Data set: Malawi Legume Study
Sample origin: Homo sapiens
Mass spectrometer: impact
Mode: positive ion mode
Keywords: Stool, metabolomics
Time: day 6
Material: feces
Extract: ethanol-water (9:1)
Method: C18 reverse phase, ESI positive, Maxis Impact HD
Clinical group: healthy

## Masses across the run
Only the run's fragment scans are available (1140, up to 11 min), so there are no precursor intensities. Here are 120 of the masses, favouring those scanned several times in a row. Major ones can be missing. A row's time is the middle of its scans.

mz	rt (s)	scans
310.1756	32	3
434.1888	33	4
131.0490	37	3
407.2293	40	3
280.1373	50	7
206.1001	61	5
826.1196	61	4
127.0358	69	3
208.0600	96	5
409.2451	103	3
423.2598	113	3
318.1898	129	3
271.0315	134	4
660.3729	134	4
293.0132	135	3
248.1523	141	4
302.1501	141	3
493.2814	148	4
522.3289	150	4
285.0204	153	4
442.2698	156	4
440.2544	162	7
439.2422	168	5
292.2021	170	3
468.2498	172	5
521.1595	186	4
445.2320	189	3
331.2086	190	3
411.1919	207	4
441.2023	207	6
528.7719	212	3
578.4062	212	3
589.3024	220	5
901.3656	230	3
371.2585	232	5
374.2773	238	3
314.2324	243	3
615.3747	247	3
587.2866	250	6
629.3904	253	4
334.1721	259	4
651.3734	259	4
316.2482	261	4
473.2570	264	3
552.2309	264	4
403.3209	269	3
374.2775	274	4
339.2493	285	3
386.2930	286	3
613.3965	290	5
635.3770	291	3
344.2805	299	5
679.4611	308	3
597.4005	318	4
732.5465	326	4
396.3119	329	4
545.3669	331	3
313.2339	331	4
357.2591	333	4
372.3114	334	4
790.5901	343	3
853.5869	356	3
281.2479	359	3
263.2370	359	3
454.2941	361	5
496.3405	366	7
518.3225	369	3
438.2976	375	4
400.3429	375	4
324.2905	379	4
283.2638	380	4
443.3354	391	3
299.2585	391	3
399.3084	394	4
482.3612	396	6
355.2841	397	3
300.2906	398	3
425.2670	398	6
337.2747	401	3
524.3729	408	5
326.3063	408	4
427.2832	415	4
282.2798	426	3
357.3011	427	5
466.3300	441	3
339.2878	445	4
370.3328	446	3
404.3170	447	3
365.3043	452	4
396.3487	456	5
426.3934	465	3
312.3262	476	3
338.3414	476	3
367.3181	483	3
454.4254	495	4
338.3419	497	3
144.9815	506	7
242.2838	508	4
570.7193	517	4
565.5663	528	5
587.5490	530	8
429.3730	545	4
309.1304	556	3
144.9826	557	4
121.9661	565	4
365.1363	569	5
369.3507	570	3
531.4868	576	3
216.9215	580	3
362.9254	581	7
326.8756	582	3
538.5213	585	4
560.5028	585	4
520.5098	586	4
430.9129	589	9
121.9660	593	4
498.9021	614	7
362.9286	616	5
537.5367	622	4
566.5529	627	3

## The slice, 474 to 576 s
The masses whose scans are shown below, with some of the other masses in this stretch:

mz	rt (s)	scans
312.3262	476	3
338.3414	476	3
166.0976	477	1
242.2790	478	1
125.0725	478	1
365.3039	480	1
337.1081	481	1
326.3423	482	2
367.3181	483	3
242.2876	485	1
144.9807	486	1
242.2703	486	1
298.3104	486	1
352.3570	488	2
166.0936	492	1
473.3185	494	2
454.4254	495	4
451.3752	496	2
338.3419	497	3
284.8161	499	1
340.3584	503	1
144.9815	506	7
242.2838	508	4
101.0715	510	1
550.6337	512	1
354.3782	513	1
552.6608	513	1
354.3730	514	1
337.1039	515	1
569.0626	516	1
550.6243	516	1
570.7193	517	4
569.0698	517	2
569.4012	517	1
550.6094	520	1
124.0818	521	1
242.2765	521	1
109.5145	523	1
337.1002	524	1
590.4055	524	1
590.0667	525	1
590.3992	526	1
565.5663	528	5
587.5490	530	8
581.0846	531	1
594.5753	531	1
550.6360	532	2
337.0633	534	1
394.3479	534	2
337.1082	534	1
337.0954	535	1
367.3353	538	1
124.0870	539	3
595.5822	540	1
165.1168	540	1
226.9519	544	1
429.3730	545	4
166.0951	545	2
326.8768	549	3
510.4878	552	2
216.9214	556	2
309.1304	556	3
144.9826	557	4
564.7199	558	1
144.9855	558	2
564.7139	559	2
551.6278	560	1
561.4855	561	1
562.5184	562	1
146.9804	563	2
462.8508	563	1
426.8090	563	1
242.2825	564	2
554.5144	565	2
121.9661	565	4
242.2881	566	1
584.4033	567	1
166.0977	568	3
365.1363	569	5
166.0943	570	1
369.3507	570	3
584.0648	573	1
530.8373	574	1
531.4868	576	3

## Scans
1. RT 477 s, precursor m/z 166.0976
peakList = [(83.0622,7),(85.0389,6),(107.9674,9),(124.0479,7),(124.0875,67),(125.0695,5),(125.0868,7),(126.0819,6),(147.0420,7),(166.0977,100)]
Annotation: Best ion formula, uncertain: C8H12N3O+.
Peak formulas, by exact mass: 124.0875 C6H10N3+ (loss of C2H2O); 166.0977 C8H12N3O+ (precursor)

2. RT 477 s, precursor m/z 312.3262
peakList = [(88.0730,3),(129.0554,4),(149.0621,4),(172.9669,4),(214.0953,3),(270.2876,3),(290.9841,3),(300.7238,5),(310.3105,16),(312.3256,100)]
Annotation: Best ion formula, uncertain: C20H42NO+.

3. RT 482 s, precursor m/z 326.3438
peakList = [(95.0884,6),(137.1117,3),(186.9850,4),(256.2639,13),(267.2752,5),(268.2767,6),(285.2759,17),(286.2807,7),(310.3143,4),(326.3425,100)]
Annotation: Best ion formula, uncertain: C21H44NO+. This scan alone may not settle the call.

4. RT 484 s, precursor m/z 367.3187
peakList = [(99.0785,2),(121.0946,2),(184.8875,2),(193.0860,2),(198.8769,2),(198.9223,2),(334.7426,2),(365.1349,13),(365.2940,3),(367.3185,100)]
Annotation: Best ion formula, uncertain: C21H44NaO3+. This scan alone may not settle the call.

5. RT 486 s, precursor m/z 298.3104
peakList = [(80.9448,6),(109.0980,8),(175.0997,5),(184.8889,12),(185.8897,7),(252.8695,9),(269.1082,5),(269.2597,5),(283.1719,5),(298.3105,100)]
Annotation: Best ion formula, uncertain: C19H40NO+.

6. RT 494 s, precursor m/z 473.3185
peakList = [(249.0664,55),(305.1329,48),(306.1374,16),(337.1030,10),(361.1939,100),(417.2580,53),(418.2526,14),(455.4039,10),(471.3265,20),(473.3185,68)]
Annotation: Best ion formula, uncertain: C29H46O3P+. This scan alone may not settle the call.

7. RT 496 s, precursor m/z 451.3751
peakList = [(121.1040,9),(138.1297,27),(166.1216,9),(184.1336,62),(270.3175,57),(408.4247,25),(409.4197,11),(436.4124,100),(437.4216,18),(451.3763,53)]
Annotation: Best ion formula, uncertain: C26H52NaO4+. Another ion of the same compound would help confirm this. Some main peaks are unassigned, so the spectrum may be mixed.

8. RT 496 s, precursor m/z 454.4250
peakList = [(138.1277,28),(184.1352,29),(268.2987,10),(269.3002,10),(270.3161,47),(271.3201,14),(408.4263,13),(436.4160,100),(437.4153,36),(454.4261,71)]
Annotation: Ion C28H56NO3+, likely [M+H]+ of C28H55NO3; structure open. This scan alone may not settle the call.
Ranked candidates for C28H55NO3 [M+H]+: 10-(octadecylamino)-10-oxodecanoic acid, CCCCCCCCCCCCCCCCCCNC(=O)CCCCCCCCC(=O)O: 13%; 4-(didodecylamino)-4-oxobutanoic acid, CCCCCCCCCCCCN(CCCCCCCCCCCC)C(=O)CCC(=O)O: 3%; other: 84%
Peak formulas, by exact mass: 138.1277 C9H16N+; 270.3161 C18H40N+; 436.4160 C28H54NO2+ (loss of H2O); 454.4261 C28H56NO3+ (precursor)

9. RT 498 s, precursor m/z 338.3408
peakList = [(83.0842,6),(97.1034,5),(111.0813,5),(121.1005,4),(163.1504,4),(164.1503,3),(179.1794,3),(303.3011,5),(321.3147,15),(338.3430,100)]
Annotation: Best ion formula, uncertain: C22H44NO+.

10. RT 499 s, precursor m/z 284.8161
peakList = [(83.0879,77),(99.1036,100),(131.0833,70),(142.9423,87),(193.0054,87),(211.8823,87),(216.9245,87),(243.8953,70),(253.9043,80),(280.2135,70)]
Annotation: Likely inorganic or metal-containing ion.

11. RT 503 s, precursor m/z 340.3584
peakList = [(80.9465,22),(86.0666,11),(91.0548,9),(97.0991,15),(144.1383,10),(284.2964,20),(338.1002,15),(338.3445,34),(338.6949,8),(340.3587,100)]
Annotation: Best ion formula, uncertain: C22H46NO+.

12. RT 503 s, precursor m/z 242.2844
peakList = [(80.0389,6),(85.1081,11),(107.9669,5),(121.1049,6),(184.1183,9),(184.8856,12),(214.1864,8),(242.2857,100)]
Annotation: Composition C16H36N+; not identified further.

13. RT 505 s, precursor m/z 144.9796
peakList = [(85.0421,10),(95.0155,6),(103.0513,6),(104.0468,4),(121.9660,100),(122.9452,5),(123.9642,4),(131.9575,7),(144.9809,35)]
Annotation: Likely inorganic or metal-containing ion.

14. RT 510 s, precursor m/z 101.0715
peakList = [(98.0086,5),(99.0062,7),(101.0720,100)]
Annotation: Best ion formula, uncertain: C4H9N2O+.

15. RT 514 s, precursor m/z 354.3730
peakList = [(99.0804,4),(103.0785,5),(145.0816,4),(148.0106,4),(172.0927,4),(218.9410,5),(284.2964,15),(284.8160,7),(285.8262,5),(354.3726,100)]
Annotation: Best ion formula, uncertain: C23H48NO+. This scan alone may not settle the call.

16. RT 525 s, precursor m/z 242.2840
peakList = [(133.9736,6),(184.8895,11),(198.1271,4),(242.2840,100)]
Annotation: Composition C16H36N+; not identified further.

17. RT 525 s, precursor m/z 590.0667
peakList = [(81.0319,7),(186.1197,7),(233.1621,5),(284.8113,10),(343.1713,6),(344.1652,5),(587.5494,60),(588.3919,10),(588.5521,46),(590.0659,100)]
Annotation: Likely inorganic or metal-containing ion. This scan alone may not settle the call.

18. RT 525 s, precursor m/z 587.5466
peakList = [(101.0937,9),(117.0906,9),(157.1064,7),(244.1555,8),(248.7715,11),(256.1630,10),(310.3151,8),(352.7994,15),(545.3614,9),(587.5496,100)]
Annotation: Best ion formula, uncertain: C36H72N2NaO2+. Another ion of the same compound would help confirm this.

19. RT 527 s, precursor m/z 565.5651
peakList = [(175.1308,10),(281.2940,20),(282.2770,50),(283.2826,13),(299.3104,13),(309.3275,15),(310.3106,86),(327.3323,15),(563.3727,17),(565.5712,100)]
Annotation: Composition C36H73N2O2+; not identified further. This scan alone may not settle the call.

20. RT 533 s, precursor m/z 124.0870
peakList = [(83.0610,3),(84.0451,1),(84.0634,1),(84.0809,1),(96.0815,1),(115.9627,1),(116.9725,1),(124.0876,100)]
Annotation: Composition C6H10N3+; not identified further. This scan alone may not settle the call.
Peak formulas, by exact mass: 83.0610 C4H7N2+ (loss of C2H3N); 84.0809 C5H10N+ (loss of CN2); 124.0876 C6H10N3+ (precursor)

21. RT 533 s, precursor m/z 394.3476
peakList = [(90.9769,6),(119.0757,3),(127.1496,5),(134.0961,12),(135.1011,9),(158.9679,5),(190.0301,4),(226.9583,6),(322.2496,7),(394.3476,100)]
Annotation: Composition C28H44N+; not identified further. This scan alone may not settle the call.

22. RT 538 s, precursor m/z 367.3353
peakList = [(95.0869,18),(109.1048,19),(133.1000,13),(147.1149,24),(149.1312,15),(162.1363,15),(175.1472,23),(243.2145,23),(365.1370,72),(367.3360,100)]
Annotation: Composition C27H43+; not identified further. This scan alone may not settle the call. Some main peaks are unassigned, so the spectrum may be mixed.

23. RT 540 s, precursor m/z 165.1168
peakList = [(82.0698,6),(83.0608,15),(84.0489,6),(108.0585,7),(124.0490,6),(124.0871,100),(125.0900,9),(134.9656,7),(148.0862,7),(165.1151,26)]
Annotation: No formula scored well. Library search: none.

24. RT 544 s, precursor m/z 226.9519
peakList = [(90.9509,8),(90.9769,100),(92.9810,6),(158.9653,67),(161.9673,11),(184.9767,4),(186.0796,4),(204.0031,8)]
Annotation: Likely salt cluster ion.

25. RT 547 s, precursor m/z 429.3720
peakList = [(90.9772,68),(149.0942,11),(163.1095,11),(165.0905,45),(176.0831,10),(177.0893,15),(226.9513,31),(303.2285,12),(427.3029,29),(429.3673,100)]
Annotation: No formula scored well. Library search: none.

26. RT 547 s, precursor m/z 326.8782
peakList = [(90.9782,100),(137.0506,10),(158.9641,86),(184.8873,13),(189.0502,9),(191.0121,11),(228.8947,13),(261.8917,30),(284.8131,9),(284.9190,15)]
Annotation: Probably not a sample metabolite as such: salt cluster ion, C2H4O4Cl2F3Na3K+. This scan alone may not settle the call.

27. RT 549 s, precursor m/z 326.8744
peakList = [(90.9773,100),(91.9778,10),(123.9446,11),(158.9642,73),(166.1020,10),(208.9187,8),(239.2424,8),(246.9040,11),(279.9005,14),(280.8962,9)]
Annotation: Likely inorganic or metal-containing ion.

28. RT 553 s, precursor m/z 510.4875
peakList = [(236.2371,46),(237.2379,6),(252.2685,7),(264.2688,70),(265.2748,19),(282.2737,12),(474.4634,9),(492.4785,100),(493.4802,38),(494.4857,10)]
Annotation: Ion C32H64NO3+, likely [M+H]+ of C32H63NO3; structure open. This scan alone may not settle the call.
Peak formulas, by exact mass: 236.2371 C16H30N+; 252.2685 C17H34N+; 264.2688 C18H34N+; 492.4785 C32H62NO2+ (loss of H2O)

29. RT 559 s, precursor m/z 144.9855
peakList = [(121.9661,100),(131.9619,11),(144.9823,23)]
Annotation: Best ion formula, uncertain: C5H2N2NaS+. Some main peaks are unassigned, so the spectrum may be mixed.

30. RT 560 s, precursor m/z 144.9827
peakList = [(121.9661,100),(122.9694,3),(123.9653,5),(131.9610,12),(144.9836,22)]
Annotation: Likely inorganic or metal-containing ion.

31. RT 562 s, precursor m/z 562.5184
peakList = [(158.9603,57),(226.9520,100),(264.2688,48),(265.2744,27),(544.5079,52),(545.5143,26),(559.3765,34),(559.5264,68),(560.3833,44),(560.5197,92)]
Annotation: Composition C36H68NO3+; not identified further. This scan alone may not settle the call.

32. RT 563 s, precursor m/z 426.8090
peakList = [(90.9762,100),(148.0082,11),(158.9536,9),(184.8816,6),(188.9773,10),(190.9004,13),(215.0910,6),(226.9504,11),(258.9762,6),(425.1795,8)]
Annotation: Likely inorganic or metal-containing ion.

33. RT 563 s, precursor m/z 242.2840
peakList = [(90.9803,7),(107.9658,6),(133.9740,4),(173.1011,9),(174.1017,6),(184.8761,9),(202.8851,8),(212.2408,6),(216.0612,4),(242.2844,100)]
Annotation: Best ion formula, uncertain: C16H36N+.

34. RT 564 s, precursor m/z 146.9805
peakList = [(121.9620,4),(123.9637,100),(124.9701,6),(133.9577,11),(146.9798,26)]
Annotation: Likely inorganic or metal-containing ion.

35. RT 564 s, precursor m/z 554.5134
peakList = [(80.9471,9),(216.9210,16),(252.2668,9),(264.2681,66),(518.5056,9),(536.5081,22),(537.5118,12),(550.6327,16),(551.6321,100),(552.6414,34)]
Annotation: Composition C34H68NO4+; not identified further. This scan alone may not settle the call. Some main peaks are unassigned, so the spectrum may be mixed.

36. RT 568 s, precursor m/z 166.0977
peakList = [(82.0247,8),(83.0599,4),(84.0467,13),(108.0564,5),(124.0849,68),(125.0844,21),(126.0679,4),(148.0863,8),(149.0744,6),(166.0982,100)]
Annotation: Composition C8H12N3O+; not identified further. This scan alone may not settle the call.

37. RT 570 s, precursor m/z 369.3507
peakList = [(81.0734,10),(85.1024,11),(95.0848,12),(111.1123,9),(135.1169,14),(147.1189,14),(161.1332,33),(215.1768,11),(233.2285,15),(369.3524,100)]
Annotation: Composition C27H45+; not identified further. This scan alone may not settle the call.

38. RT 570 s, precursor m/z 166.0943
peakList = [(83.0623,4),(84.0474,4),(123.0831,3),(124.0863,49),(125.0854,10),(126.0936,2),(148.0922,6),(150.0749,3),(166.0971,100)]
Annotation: Best ion formula, uncertain: C10H13O2+. The selected precursor is its M+1 isotope peak.

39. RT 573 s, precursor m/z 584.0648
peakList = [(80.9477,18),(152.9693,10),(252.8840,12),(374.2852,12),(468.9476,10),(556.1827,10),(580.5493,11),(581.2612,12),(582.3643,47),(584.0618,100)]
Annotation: Likely inorganic or metal-containing ion.

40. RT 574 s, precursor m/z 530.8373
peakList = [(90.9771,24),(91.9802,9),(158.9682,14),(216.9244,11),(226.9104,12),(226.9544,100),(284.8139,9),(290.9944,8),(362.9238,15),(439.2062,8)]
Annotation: Probably not a sample metabolite as such: salt cluster ion, C5H9O12Cl2Na7K+. This scan alone may not settle the call.

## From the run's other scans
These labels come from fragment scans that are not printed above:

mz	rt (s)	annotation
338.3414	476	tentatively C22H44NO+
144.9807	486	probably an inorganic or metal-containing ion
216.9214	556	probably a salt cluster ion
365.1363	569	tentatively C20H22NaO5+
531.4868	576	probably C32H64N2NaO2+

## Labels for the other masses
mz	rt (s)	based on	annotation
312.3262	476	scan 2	tentatively C20H42NO+
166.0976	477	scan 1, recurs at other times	tentatively C8H12N3O+ (perhaps background, or a peak's tail)
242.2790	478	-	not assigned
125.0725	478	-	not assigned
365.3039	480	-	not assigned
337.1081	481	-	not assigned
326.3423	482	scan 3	tentatively C21H44NO+
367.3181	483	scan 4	tentatively C21H44NaO3+
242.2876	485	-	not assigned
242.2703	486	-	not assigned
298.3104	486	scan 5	tentatively C19H40NO+
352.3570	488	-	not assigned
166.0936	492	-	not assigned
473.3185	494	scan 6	tentatively C29H46O3P+
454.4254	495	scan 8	probably C28H55NO3 [M+H]+
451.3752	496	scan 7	tentatively C26H52NaO4+ (the spectrum may be mixed)
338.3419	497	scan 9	tentatively C22H44NO+
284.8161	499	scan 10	probably an inorganic or metal-containing ion
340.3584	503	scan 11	tentatively C22H46NO+
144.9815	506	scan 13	probably an inorganic or metal-containing ion
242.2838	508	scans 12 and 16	probably C16H36N+
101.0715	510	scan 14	tentatively C4H9N2O+
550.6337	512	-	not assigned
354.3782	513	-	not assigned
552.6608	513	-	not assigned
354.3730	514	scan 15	tentatively C23H48NO+
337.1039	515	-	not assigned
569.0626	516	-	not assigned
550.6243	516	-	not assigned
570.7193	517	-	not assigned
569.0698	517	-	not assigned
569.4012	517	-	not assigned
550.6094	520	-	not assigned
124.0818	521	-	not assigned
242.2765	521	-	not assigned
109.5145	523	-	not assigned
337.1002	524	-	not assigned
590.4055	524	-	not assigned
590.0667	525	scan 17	probably an inorganic or metal-containing ion
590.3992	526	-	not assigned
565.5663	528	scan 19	probably C36H73N2O2+
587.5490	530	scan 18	tentatively C36H72N2NaO2+
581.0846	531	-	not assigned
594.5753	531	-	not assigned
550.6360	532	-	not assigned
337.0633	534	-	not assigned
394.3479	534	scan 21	probably C28H44N+
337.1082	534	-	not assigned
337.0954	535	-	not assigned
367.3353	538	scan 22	probably C27H43+ (the spectrum may be mixed)
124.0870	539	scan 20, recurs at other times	probably C6H10N3+ (perhaps background, or a peak's tail)
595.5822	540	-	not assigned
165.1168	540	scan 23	not assigned
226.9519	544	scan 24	probably a salt cluster ion
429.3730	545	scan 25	not assigned
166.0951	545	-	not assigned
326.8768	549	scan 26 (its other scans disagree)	probably a salt cluster ion
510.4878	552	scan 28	probably C32H63NO3 [M+H]+
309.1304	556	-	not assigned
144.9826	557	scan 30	probably an inorganic or metal-containing ion
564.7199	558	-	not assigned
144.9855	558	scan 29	tentatively C5H2N2NaS+ (the spectrum may be mixed)
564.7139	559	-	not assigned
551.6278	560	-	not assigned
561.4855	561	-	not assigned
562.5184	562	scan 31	probably C36H68NO3+
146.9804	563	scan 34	probably an inorganic or metal-containing ion
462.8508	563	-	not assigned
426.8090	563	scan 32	probably an inorganic or metal-containing ion
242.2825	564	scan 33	tentatively C16H36N+
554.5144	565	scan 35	probably C34H68NO4+ (the spectrum may be mixed)
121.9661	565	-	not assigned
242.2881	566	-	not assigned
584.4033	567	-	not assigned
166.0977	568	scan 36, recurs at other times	probably C8H12N3O+ (perhaps background, or a peak's tail)
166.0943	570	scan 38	perhaps an isotope peak of C10H13O2+
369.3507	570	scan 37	probably C27H45+
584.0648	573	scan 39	probably an inorganic or metal-containing ion
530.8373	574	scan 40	probably a salt cluster ion